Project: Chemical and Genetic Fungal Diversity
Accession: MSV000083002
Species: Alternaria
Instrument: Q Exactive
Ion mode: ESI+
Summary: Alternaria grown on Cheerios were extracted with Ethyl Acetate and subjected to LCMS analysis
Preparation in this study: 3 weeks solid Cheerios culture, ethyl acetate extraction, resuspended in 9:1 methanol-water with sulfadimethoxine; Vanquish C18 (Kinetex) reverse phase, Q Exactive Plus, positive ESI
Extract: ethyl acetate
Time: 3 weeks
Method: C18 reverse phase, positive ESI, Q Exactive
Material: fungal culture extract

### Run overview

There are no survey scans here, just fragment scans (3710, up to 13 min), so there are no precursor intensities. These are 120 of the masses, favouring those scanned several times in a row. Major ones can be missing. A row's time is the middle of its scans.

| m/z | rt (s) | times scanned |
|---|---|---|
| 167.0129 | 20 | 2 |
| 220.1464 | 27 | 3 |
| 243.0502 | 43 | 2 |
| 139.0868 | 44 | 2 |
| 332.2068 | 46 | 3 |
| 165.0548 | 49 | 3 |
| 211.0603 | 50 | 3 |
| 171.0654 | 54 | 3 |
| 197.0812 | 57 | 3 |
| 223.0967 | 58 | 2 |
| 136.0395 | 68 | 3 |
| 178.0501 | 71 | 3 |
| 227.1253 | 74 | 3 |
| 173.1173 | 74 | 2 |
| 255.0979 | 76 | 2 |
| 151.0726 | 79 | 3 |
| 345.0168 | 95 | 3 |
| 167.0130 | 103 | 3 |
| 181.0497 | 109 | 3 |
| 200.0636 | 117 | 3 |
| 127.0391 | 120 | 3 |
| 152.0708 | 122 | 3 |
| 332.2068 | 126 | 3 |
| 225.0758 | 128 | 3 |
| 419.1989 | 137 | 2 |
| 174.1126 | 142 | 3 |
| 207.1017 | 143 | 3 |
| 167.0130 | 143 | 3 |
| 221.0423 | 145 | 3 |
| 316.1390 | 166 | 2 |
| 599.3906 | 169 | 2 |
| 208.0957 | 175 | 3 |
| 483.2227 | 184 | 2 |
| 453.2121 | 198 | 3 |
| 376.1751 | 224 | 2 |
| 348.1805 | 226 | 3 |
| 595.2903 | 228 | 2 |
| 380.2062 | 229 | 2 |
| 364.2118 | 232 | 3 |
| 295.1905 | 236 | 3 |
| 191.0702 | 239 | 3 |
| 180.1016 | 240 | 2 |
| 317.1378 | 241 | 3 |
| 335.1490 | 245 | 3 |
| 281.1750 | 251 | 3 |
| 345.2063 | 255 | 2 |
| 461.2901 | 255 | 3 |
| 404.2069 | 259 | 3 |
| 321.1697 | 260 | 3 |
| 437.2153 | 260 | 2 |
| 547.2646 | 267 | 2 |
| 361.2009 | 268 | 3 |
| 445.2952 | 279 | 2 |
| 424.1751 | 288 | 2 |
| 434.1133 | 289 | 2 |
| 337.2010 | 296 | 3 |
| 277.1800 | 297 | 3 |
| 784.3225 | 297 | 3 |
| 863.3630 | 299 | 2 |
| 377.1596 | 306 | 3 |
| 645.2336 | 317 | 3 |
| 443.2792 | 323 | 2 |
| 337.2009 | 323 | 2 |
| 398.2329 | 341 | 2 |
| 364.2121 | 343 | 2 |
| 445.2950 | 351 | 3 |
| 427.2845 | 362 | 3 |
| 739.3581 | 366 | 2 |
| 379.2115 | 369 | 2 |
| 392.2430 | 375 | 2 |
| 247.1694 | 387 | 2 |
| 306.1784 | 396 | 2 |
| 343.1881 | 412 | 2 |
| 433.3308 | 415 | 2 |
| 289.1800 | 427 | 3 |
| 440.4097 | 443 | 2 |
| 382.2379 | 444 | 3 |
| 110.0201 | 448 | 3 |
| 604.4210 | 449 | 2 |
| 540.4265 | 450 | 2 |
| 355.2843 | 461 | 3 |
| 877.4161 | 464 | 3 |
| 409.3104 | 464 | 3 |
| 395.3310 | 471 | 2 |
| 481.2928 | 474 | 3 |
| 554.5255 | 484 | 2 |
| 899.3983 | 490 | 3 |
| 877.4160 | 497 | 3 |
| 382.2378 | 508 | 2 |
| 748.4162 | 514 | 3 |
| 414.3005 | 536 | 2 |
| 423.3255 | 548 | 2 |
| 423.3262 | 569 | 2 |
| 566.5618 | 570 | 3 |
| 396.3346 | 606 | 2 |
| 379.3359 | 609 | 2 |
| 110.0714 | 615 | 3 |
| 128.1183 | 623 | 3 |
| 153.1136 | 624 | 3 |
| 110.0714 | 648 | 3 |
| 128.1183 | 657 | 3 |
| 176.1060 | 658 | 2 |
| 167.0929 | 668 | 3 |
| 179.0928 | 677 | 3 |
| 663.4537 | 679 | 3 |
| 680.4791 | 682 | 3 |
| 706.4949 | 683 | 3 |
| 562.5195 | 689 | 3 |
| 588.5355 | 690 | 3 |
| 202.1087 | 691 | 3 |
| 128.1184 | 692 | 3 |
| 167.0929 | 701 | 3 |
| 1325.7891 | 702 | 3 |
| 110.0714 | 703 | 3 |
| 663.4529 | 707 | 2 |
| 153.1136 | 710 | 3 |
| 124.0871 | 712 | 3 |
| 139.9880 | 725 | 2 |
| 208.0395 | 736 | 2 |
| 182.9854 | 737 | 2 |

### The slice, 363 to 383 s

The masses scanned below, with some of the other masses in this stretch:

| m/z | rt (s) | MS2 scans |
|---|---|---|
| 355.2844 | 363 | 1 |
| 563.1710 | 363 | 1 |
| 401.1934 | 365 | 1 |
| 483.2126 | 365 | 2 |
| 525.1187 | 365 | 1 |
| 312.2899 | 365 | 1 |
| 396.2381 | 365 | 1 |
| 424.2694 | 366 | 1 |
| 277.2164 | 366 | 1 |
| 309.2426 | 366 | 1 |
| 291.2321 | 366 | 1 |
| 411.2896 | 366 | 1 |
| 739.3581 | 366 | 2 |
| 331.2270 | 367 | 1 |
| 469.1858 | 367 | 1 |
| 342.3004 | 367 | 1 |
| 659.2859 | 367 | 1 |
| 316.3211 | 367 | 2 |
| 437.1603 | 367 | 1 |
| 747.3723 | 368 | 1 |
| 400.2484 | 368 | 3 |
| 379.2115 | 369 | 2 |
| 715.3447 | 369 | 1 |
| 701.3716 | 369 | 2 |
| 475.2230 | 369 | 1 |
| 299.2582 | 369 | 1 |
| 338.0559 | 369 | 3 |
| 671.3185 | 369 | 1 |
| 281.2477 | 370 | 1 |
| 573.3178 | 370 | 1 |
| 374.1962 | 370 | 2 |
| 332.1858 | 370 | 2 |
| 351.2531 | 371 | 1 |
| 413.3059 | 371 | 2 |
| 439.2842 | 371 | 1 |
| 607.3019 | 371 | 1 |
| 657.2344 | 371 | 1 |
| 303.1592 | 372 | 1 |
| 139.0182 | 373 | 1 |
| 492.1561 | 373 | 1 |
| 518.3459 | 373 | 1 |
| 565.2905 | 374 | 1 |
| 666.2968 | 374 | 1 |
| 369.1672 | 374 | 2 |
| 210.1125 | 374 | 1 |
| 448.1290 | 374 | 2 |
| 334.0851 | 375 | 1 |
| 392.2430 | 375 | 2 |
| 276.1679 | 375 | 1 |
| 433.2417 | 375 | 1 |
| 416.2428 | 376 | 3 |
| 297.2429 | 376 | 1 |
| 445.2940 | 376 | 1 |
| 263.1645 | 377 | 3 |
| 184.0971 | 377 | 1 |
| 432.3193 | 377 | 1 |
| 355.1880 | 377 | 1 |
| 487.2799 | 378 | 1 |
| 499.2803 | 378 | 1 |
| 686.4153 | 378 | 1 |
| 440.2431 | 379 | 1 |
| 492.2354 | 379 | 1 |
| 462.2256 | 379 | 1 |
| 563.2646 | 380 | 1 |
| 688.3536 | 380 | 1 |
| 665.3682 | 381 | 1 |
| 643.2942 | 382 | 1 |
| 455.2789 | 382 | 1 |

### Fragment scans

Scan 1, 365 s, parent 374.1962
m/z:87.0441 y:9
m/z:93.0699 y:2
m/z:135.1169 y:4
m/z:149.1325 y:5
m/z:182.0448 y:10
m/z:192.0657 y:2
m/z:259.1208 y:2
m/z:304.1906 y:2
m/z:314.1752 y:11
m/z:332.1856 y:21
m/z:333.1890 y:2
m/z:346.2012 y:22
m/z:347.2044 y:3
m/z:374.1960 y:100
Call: Ion C21H28NO5+, likely [M+H]+ of C21H27NO5; structure open. Confidence 0.95.
Assigned peaks: m/z 374.1960 C21H28NO5+ (precursor); m/z 346.2012 C20H28NO4+ (loss of CO); m/z 332.1856 C19H26NO4+ (loss of C2H2O); m/z 314.1752 C19H24NO3+ (loss of C2H4O2); m/z 304.1906 C18H26NO3+ (loss of C3H2O2); m/z 192.0657 C10H10NO3+ (loss of C11H18O2); m/z 182.0448 C8H8NO4+ (loss of C13H20O); m/z 149.1325 C11H17+; m/z 135.1169 C10H15+; m/z 93.0699 C7H9+; m/z 87.0441 C4H7O2+
Ranked candidates for C21H27NO5 [M+H]+: CC(=O)OCCNc1cc(C2C(C)C=CC3CCCCC32)oc(=O)c1C=O (in silico), p=0.13; not listed, p=0.87

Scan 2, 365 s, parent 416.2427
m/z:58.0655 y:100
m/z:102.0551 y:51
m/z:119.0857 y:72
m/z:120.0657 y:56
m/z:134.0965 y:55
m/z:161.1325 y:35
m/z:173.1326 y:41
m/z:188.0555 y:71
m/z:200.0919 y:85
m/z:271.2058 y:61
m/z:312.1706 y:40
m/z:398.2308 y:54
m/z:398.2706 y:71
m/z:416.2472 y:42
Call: Ion C24H34NO5+, likely [M+H]+ of C24H33NO5; structure open. Confidence 0.78.
Assigned peaks: m/z 416.2472 C24H34NO5+ (precursor); m/z 271.2058 C19H27O+ (loss of C5H7NO4); m/z 200.0919 C9H14NO4+; m/z 188.0555 C7H10NO5+; m/z 173.1326 C13H17+; m/z 161.1325 C12H17+; m/z 134.0965 C9H12N+; m/z 120.0657 C4H10NO3+; m/z 119.0857 C9H11+; m/z 102.0551 C4H8NO2+; m/z 58.0655 C3H8N+

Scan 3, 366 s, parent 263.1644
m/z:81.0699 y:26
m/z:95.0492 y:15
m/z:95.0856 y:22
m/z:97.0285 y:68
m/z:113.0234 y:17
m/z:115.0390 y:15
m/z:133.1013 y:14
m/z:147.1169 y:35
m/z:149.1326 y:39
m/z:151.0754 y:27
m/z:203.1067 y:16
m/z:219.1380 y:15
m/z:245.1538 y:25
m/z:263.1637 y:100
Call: Ion C16H23O3+, likely [M+H]+ of C16H22O3; structure open. Confidence 0.75.
Assigned peaks: m/z 263.1637 C16H23O3+ (precursor); m/z 245.1538 C16H21O2+ (loss of H2O); m/z 219.1380 C14H19O2+ (loss of C2H4O); m/z 203.1067 C13H15O2+ (loss of C3H8O); m/z 151.0754 C9H11O2+ (loss of C7H12O); m/z 149.1326 C11H17+ (loss of C5H6O3); m/z 147.1169 C11H15+ (loss of C5H8O3); m/z 133.1013 C10H13+ (loss of C6H10O3); m/z 115.0390 C5H7O3+ (loss of C11H16); m/z 113.0234 C5H5O3+ (loss of C11H18); m/z 97.0285 C5H5O2+ (loss of C11H18O); m/z 95.0856 C7H11+ (loss of C9H12O3); m/z 95.0492 C6H7O+ (loss of C10H16O2); m/z 81.0699 C6H9+ (loss of C10H14O3)

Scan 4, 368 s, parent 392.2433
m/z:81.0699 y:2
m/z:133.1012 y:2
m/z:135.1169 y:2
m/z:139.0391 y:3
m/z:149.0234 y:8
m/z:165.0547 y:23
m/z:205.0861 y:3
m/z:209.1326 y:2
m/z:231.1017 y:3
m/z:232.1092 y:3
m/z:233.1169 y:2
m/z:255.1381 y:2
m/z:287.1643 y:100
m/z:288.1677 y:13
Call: Ion C22H34NO5+, likely [M+NH4]+ of C22H30O5; structure open. Confidence 0.95.
Assigned peaks: m/z 287.1643 C18H23O3+ (loss of C4H11NO2); m/z 165.0547 C9H9O3+; m/z 149.0234 C8H5O3+

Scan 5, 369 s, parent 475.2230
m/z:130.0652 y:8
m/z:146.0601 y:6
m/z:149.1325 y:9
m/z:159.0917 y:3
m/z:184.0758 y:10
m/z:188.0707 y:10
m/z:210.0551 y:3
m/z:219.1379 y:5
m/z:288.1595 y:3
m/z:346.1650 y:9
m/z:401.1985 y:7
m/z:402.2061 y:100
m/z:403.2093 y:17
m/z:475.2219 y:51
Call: Ion C28H31N2O5+, likely [M+H]+ of C28H30N2O5; structure open. Confidence 0.96.
Assigned peaks: m/z 475.2219 C28H31N2O5+ (precursor); m/z 402.2061 C26H28NO3+ (loss of C2H3NO2); m/z 346.1650 C19H24NO5+ (loss of C9H7N); m/z 219.1379 C14H19O2+; m/z 188.0707 C11H10NO2+; m/z 184.0758 C12H10NO+; m/z 149.1325 C11H17+; m/z 146.0601 C9H8NO+; m/z 130.0652 C9H8N+

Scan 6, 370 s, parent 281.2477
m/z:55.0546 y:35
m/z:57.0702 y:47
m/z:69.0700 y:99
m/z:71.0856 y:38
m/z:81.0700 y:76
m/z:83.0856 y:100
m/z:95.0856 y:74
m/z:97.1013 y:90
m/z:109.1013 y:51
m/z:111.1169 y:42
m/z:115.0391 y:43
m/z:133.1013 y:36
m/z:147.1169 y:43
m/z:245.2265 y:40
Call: Ion formula C18H33O2+; adduct and structure open. Confidence 1.00. Class: Fatty Acyls.
Assigned peaks: m/z 245.2265 C18H29+ (loss of 2 H2O); m/z 147.1169 C11H15+; m/z 133.1013 C10H13+; m/z 111.1169 C8H15+ (loss of C10H18O2); m/z 109.1013 C8H13+ (loss of C10H20O2); m/z 97.1013 C7H13+ (loss of C11H20O2); m/z 95.0856 C7H11+ (loss of C11H22O2); m/z 83.0856 C6H11+ (loss of C12H22O2); m/z 81.0700 C6H9+; m/z 71.0856 C5H11+; m/z 69.0700 C5H9+; m/z 57.0702 C4H9+; m/z 55.0546 C4H7+

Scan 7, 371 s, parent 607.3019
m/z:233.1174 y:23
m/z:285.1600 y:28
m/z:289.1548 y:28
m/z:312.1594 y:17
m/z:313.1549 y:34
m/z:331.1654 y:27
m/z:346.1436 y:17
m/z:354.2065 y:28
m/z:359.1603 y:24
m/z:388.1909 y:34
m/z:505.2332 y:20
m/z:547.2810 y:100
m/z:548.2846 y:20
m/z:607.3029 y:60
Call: Neutral losses: C2H4O2 to 547.2810. Ranked ion formulas (unconfirmed): C34H43N2O8+ 0.25.

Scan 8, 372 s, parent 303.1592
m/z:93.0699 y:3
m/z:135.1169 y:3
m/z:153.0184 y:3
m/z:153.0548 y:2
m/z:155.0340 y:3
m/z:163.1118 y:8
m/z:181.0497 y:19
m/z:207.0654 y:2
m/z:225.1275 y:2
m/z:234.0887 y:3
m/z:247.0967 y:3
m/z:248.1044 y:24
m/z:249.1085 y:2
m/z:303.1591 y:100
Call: Ion formula C18H23O4+; adduct and structure open. Confidence 0.98.
Assigned peaks: m/z 303.1591 C18H23O4+ (precursor); m/z 248.1044 C14H16O4+•; m/z 247.0967 C14H15O4+ (loss of C4H8); m/z 234.0887 C13H14O4+•; m/z 225.1275 C16H17O+ (loss of C2H6O3); m/z 207.0654 C11H11O4+ (loss of C7H12); m/z 181.0497 C9H9O4+ (loss of C9H14); m/z 163.1118 C11H15O+ (loss of C7H8O3); m/z 155.0340 C7H7O4+ (loss of C11H16); m/z 153.0548 C8H9O3+ (loss of C10H14O); m/z 153.0184 C7H5O4+ (loss of C11H18); m/z 135.1169 C10H15+ (loss of C8H8O4); m/z 93.0699 C7H9+

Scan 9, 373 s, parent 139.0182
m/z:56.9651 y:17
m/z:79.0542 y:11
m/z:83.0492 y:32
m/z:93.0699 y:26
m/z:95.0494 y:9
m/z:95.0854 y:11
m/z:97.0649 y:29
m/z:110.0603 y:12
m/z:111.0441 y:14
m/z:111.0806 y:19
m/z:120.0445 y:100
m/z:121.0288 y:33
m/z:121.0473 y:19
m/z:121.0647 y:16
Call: Likely calcium adduct ion: CaC4H7N2O+. A better scan would help confirm this. Confidence 0.77.

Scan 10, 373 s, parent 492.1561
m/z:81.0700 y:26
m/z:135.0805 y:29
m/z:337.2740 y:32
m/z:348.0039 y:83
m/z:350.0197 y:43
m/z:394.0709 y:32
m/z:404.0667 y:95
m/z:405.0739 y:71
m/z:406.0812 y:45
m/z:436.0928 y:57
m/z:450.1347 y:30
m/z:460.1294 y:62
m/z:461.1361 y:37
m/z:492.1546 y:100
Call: Neutral losses: CH4O to 460.1294, C4H8 to 436.0928. By mass alone: 135.0805 C9H11O+, 81.0700 C6H9+.

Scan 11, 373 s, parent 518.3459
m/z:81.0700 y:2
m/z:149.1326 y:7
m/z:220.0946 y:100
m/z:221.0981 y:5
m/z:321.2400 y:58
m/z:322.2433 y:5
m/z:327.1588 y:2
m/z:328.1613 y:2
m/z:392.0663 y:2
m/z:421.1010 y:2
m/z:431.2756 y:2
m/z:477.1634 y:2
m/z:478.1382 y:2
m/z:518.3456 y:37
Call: Ion formula probably C28H49NNaO6+. Confidence 0.63.
Assigned peaks: m/z 518.3456 C28H49NNaO6+ (precursor); m/z 321.2400 C18H34NaO3+ (loss of C10H15NO3); m/z 220.0946 C10H15NNaO3+; m/z 149.1326 C11H17+

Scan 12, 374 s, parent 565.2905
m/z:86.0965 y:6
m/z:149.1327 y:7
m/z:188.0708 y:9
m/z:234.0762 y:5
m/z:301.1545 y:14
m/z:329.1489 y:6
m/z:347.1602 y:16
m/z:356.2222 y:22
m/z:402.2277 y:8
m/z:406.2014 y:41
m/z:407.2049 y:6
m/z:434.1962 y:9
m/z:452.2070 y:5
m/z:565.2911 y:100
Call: Ranked ion formulas (unconfirmed): C32H41N2O7+ 0.79. The first would be C32H40N2O7 as [M+H]+. If C32H41N2O7+: assigned ions: 452.2070 C26H30NO6+, 434.1962 C26H28NO5+, 406.2014 C25H28NO4+, 402.2277 C23H32NO5+, 356.2222 C22H30NO3+, 347.1602 C18H23N2O5+, 329.1489 C18H21N2O4+, 301.1545 C17H21N2O3+, 234.0762 C12H12NO4+, 188.0708 C11H10NO2+, 149.1327 C11H17+, 86.0965 C5H12N+.

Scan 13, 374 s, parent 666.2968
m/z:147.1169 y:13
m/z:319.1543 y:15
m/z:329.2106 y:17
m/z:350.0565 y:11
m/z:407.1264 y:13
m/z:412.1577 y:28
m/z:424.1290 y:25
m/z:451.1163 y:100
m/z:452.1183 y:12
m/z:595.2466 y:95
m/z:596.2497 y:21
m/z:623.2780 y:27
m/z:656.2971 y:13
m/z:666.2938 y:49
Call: Ranked ion formulas (unconfirmed): C29H48NO16+ 0.86. If C29H48NO16+: fragment formulas: 424.1290 C12H26NO15+, 350.0565 C8H16NO14+, 329.2106 C21H29O3+, 319.1543 C18H23O5+, 147.1169 C11H15+.

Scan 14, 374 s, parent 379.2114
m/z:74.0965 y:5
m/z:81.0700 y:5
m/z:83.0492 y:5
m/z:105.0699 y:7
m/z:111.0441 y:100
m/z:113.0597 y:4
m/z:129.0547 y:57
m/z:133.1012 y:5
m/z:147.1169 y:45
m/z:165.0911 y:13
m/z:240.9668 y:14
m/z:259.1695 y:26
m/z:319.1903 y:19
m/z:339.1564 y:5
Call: Ion C21H31O6+, likely [M+H]+ of C21H30O6; structure open. Confidence 0.82.
Assigned peaks: m/z 319.1903 C19H27O4+ (loss of C2H4O2); m/z 259.1695 C17H23O2+ (loss of C4H8O4); m/z 165.0911 C10H13O2+; m/z 147.1169 C11H15+; m/z 133.1012 C10H13+; m/z 129.0547 C6H9O3+; m/z 113.0597 C6H9O2+; m/z 111.0441 C6H7O2+; m/z 105.0699 C8H9+; m/z 83.0492 C5H7O+; m/z 81.0700 C6H9+

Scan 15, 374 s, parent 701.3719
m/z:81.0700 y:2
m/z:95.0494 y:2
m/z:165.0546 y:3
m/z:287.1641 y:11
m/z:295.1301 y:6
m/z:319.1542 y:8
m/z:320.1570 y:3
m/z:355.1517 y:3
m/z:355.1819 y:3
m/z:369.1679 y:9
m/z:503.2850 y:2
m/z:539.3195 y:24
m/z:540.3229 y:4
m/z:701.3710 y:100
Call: Ion formula probably C33H58NaO14+. Confidence 0.58.
Assigned peaks: m/z 701.3710 C33H58NaO14+ (precursor); m/z 539.3195 C27H48NaO9+ (loss of C6H10O5); m/z 503.2850 C25H43O10+ (loss of C8H15NaO4); m/z 319.1542 C18H23O5+; m/z 287.1641 C18H23O3+; m/z 165.0546 C9H9O3+; m/z 95.0494 C6H7O+; m/z 81.0700 C6H9+

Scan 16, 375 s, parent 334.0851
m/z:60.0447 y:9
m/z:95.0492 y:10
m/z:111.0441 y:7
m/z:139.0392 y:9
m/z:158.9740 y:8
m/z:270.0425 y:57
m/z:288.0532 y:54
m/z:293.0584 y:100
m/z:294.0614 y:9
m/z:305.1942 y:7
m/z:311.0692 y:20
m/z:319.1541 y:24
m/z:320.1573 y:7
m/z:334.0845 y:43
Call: By mass alone: 139.0392 C7H7O3+, 111.0441 C6H7O2+, 95.0492 C6H7O+, 60.0447 C2H6NO+.

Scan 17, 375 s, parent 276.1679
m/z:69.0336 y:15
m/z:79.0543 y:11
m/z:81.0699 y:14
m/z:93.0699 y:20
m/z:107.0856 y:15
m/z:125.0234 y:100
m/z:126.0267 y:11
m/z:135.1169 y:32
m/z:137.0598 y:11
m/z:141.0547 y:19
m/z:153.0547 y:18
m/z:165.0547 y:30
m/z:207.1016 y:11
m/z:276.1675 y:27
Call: By mass alone: 137.0598 C8H9O2+, 135.1169 C10H15+, 107.0856 C8H11+, 93.0699 C7H9+, 81.0699 C6H9+, 79.0543 C6H7+, 69.0336 C4H5O+.

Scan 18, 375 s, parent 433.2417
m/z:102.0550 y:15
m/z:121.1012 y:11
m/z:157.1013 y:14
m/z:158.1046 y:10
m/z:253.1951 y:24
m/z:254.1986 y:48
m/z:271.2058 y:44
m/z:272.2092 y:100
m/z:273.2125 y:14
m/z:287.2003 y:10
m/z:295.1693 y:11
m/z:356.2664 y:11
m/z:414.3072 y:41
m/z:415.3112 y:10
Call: Ion formula probably C24H34NO6+. The selected precursor is its M+1 isotope peak.

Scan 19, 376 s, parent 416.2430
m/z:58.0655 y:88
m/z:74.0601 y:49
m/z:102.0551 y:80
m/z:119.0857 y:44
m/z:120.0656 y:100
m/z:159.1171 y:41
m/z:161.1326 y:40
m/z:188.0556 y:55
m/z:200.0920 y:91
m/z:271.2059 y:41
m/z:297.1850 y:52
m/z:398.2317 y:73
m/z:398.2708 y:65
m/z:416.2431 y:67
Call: Ion C24H34NO5+, likely [M+H]+ of C24H33NO5; structure open. Confidence 0.92.
Assigned peaks: m/z 416.2431 C24H34NO5+ (precursor); m/z 398.2317 C24H32NO4+ (loss of H2O); m/z 297.1850 C20H25O2+ (loss of C4H9NO3); m/z 271.2059 C19H27O+ (loss of C5H7NO4); m/z 200.0920 C9H14NO4+; m/z 188.0556 C7H10NO5+; m/z 161.1326 C12H17+; m/z 159.1171 C12H15+; m/z 120.0656 C4H10NO3+; m/z 119.0857 C9H11+; m/z 102.0551 C4H8NO2+; m/z 74.0601 C3H8NO+; m/z 58.0655 C3H8N+

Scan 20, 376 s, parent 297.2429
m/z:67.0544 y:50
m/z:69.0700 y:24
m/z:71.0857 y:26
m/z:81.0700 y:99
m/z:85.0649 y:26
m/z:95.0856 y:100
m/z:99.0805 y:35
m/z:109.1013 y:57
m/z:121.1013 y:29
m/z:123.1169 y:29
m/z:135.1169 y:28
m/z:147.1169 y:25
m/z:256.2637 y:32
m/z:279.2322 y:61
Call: A weak lead: FA 18:1;O2, C18H34O4, [M+H-H2O]+. Confidence 0.55.
Assigned peaks: m/z 279.2322 C18H31O2+ (loss of H2O); m/z 147.1169 C11H15+; m/z 135.1169 C10H15+ (loss of C8H18O3); m/z 123.1169 C9H15+ (loss of C9H18O3); m/z 121.1013 C9H13+ (loss of C9H20O3); m/z 109.1013 C8H13+ (loss of C10H20O3); m/z 99.0805 C6H11O+ (loss of C12H22O2); m/z 95.0856 C7H11+; m/z 85.0649 C5H9O+; m/z 81.0700 C6H9+; m/z 71.0857 C5H11+; m/z 69.0700 C5H9+; m/z 67.0544 C5H7+

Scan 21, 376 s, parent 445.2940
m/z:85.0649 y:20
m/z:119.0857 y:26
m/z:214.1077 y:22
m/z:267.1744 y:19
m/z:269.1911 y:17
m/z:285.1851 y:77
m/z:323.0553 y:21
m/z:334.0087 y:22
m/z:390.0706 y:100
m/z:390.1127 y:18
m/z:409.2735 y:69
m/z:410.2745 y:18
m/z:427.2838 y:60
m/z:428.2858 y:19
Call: Neutral losses: H2O to 427.2838, 2 H2O to 409.2735. By mass alone: 119.0857 C9H11+, 85.0649 C5H9O+.

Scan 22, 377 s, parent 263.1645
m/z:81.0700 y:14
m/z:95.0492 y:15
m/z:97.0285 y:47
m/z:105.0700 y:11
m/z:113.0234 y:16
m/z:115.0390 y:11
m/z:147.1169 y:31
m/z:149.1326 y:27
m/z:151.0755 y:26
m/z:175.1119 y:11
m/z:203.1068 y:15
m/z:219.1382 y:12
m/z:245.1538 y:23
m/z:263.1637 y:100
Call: Ion C16H23O3+, likely [M+H]+ of C16H22O3; structure open. Confidence 0.76.
Assigned peaks: m/z 263.1637 C16H23O3+ (precursor); m/z 245.1538 C16H21O2+ (loss of H2O); m/z 219.1382 C14H19O2+ (loss of C2H4O); m/z 203.1068 C13H15O2+ (loss of C3H8O); m/z 175.1119 C12H15O+ (loss of C4H8O2); m/z 151.0755 C9H11O2+ (loss of C7H12O); m/z 149.1326 C11H17+ (loss of C5H6O3); m/z 147.1169 C11H15+ (loss of C5H8O3); m/z 115.0390 C5H7O3+ (loss of C11H16); m/z 113.0234 C5H5O3+ (loss of C11H18); m/z 105.0700 C8H9+ (loss of C8H14O3); m/z 97.0285 C5H5O2+ (loss of C11H18O); m/z 95.0492 C6H7O+ (loss of C10H16O2); m/z 81.0700 C6H9+ (loss of C10H14O3)

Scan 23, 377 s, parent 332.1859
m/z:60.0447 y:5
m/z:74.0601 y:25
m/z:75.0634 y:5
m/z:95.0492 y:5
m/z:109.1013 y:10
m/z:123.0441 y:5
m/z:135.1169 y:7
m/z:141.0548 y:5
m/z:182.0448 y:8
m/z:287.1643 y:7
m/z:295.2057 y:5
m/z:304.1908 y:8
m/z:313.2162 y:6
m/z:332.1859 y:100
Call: Ion formula C19H26NO4+; adduct and structure open. Confidence 0.94.
Assigned peaks: m/z 332.1859 C19H26NO4+ (precursor); m/z 304.1908 C18H26NO3+ (loss of CO); m/z 287.1643 C18H23O3+ (loss of CH3NO); m/z 182.0448 C8H8NO4+ (loss of C11H18); m/z 141.0548 C7H9O3+ (loss of C12H17NO); m/z 135.1169 C10H15+ (loss of C9H11NO4); m/z 123.0441 C7H7O2+; m/z 109.1013 C8H13+; m/z 95.0492 C6H7O+; m/z 74.0601 C3H8NO+; m/z 60.0447 C2H6NO+

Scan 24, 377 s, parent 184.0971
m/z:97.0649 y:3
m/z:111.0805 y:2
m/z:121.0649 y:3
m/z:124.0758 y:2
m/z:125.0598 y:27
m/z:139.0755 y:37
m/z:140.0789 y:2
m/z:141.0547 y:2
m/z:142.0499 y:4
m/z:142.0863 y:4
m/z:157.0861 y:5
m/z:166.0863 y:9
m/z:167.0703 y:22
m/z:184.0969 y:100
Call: Ion C9H14NO3+, likely [M+H]+ of C9H13NO3; structure open. Confidence 0.93.
Assigned peaks: m/z 184.0969 C9H14NO3+ (precursor); m/z 167.0703 C9H11O3+ (loss of NH3); m/z 166.0863 C9H12NO2+ (loss of H2O); m/z 157.0861 C8H13O3+ (loss of HCN); m/z 142.0863 C7H12NO2+ (loss of C2H2O); m/z 142.0499 C6H8NO3+ (loss of C3H6); m/z 141.0547 C7H9O3+ (loss of C2H5N); m/z 139.0755 C8H11O2+ (loss of CH3NO); m/z 125.0598 C7H9O2+ (loss of C2H5NO); m/z 124.0758 C7H10NO+ (loss of C2H4O2); m/z 121.0649 C8H9O+ (loss of CH5NO2); m/z 111.0805 C7H11O+ (loss of C2H3NO2); m/z 97.0649 C6H9O+ (loss of C3H5NO2)
Ranked candidates for C9H13NO3 [M+H]+: 3-Aipta, CC(=O)C1=C(O)C(C(C)C)NC1=O, p=0.15; not listed, p=0.85

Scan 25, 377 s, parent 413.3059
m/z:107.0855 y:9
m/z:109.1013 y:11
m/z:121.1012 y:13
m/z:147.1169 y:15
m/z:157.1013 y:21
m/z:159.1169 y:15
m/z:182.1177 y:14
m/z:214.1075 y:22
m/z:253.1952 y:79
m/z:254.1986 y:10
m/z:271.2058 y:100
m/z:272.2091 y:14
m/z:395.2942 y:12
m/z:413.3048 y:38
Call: Ion formula C27H41O3+; adduct and structure open. Confidence 0.99. Class: Steroids and steroid derivatives.
Assigned peaks: m/z 413.3048 C27H41O3+ (precursor); m/z 395.2942 C27H39O2+ (loss of H2O); m/z 271.2058 C19H27O+ (loss of C8H14O2); m/z 253.1952 C19H25+ (loss of C8H16O3); m/z 159.1169 C12H15+; m/z 157.1013 C12H13+; m/z 147.1169 C11H15+; m/z 121.1012 C9H13+; m/z 109.1013 C8H13+; m/z 107.0855 C8H11+

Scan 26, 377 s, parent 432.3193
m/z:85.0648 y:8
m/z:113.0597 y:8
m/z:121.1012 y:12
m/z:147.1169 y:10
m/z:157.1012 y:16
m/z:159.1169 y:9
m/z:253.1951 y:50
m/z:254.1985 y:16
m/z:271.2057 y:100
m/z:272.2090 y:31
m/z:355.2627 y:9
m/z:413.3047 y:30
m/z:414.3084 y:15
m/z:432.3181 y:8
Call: Ion C27H43O4+, likely [M+H]+ of C27H42O4; structure open. The selected precursor is its M+1 isotope peak. Confidence 0.80.

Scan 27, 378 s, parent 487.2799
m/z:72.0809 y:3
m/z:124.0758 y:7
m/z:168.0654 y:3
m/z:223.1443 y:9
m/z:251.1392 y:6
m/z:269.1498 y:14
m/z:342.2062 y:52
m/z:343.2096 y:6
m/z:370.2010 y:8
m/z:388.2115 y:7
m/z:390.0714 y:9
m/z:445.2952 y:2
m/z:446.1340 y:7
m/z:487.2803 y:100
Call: By mass alone: 124.0758 C7H10NO+, 72.0809 C4H10N+. Ranked ion formulas (unconfirmed): C27H39N2O6+ 0.23.

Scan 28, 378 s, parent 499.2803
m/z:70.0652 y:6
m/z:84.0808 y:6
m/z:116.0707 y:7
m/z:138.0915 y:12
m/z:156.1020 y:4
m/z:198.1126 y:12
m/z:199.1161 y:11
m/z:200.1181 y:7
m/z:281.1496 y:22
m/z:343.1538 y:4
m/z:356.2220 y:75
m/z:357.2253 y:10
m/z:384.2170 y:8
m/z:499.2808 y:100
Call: Ion C28H39N2O6+, likely [M+H]+ of C28H38N2O6; structure open. Confidence 0.94. Class: Carboxylic acids and derivatives.
Assigned peaks: m/z 499.2808 C28H39N2O6+ (precursor); m/z 384.2170 C23H30NO4+ (loss of C5H9NO2); m/z 356.2220 C22H30NO3+ (loss of C6H9NO3); m/z 343.1538 C20H23O5+ (loss of C8H16N2O); m/z 281.1496 C14H21N2O4+; m/z 198.1126 C10H16NO3+; m/z 156.1020 C8H14NO2+; m/z 138.0915 C8H12NO+; m/z 116.0707 C5H10NO2+; m/z 84.0808 C5H10N+; m/z 70.0652 C4H8N+

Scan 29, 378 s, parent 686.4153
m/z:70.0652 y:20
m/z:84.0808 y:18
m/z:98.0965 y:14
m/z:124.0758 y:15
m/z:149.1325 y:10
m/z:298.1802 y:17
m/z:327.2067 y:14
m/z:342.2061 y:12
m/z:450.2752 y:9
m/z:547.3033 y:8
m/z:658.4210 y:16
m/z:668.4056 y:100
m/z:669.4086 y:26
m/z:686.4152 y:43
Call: Neutral losses: H2O to 668.4056, CO to 658.4210. By mass alone: 149.1325 C11H17+, 124.0758 C7H10NO+, 98.0965 C6H12N+, 84.0808 C5H10N+, 70.0652 C4H8N+. Commonly read as 84.0808 (lysine or pipecolate immonium), 70.0652 (proline immonium), though other structures fit. Ranked ion formulas (unconfirmed): C41H56N3O6+ 0.15.

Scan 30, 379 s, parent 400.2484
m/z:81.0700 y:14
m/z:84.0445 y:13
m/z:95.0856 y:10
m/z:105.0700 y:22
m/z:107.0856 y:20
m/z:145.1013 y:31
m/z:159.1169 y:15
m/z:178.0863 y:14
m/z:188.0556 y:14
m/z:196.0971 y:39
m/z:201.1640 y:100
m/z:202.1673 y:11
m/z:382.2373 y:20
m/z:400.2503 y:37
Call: [M+H]+ of C24H33NO4. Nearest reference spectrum Altersetin, C(=CC)C=CC1C=CC2CC(C)CCC2C1(C)C(O)=C1C(=O)C(C(C)O)N=C1O; the fit is partial, so an isomer is as likely. The isomer CC=CC=CC1C=CC2CC(C)CCC2C1(C)C(=O)c1c(O)[nH]c(C(C)O)c1O fits about as well.
Assigned peaks: m/z 400.2503 C24H34NO4+ (precursor); m/z 382.2373 C24H32NO3+ (loss of H2O); m/z 201.1640 C15H21+ (loss of C9H13NO4); m/z 196.0971 C10H14NO3+; m/z 178.0863 C10H12NO2+; m/z 159.1169 C12H15+; m/z 145.1013 C11H13+; m/z 107.0856 C8H11+; m/z 105.0700 C8H9+; m/z 95.0856 C7H11+; m/z 84.0445 C4H6NO+; m/z 81.0700 C6H9+

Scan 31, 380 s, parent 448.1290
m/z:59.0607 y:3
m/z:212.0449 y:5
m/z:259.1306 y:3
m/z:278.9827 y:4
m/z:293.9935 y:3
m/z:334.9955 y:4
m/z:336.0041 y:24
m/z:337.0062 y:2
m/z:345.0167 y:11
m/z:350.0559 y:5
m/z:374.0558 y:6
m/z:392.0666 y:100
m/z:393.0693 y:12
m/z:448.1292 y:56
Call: Reads as metal adduct ion. Confidence 0.50.

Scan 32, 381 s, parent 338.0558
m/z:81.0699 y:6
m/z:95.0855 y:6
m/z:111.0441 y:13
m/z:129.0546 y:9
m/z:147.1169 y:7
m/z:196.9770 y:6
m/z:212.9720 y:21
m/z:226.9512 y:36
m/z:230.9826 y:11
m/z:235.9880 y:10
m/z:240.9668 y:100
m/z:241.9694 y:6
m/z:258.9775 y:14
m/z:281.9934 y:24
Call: Reads as inorganic or metal-containing ion. Confidence 0.80.

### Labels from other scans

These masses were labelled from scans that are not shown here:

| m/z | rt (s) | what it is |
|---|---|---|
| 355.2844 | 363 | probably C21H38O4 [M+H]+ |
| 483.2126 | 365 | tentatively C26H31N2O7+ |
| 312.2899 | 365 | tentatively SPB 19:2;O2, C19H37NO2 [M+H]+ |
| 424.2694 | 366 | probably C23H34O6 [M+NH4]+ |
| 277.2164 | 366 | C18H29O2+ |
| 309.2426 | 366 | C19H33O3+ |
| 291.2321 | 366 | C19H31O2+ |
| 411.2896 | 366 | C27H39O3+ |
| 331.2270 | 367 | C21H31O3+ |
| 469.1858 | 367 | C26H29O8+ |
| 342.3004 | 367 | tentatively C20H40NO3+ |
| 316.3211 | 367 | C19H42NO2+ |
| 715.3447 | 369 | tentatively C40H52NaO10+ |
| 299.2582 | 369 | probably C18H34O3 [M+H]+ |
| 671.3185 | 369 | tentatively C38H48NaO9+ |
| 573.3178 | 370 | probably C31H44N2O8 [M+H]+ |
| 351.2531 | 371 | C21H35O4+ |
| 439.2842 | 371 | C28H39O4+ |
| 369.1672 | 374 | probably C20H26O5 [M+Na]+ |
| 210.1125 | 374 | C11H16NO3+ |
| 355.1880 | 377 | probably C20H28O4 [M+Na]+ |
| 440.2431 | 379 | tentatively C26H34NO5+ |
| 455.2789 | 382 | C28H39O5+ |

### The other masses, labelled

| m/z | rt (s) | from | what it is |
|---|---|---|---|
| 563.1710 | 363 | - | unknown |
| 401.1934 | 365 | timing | probably [M+Na]+ of the molecule that gives 379.2115 (C21H30O6) |
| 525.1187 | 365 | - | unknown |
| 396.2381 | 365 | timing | probably [M+NH4]+ of the molecule that gives 379.2115 (C21H30O6) |
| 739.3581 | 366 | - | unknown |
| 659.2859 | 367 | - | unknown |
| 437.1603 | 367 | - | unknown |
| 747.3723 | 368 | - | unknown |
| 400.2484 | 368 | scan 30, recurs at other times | tentatively Altersetin or an isomer, C24H33NO4 [M+H]+ (perhaps background, or a peak's tail) |
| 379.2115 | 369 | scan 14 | probably C21H30O6 [M+H]+ |
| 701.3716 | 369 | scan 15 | tentatively C33H58NaO14+ |
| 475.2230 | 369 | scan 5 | probably C28H30N2O5 [M+H]+ |
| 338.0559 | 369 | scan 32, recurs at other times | probably an inorganic or metal-containing ion (perhaps background, or a peak's tail) |
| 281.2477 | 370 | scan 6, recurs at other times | C18H33O2+ (perhaps background, or a peak's tail) |
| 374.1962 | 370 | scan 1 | probably C21H27NO5 [M+H]+ |
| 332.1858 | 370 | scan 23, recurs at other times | C19H26NO4+ (perhaps background, or a peak's tail) |
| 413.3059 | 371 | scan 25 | C27H41O3+ |
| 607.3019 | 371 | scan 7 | unknown |
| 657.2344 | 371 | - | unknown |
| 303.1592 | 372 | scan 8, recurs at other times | C18H23O4+ (perhaps background, or a peak's tail) |
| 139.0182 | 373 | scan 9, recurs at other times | probably a calcium adduct ion (perhaps background, or a peak's tail) |
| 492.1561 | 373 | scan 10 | unknown |
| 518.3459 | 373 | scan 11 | tentatively C28H49NNaO6+ |
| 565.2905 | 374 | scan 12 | unknown |
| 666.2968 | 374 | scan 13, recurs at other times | unknown (perhaps background, or a peak's tail) |
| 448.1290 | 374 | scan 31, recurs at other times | probably a metal adduct ion (perhaps background, or a peak's tail) |
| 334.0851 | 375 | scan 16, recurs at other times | unknown (perhaps background, or a peak's tail) |
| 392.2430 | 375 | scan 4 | probably C22H30O5 [M+NH4]+ |
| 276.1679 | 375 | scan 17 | unknown |
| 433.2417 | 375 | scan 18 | perhaps an isotope peak of C24H34NO6+ |
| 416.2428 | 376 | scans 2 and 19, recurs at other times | probably C24H33NO5 [M+H]+ (perhaps background, or a peak's tail) |
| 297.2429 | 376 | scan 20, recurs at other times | tentatively FA 18:1;O2, C18H34O4 [M+H-H2O]+ (perhaps background, or a peak's tail) |
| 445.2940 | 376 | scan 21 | unknown |
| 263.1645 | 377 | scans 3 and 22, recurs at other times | probably C16H22O3 [M+H]+ (perhaps background, or a peak's tail) |
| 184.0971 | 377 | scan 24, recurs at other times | probably C9H13NO3 [M+H]+ (perhaps background, or a peak's tail) |
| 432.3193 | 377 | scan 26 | perhaps an isotope peak of C27H43O4+ |
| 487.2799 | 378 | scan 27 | unknown |
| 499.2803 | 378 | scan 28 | probably C28H38N2O6 [M+H]+ |
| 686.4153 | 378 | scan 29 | unknown |
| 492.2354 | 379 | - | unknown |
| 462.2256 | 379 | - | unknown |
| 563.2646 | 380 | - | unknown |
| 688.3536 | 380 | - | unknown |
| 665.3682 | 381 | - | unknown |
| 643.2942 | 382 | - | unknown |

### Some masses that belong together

- At 369 s, 3 masses probably come from one molecule, C21H30O6: 379.2115 [M+H]+, 401.1934 [M+Na]+ and 396.2381 [M+NH4]+.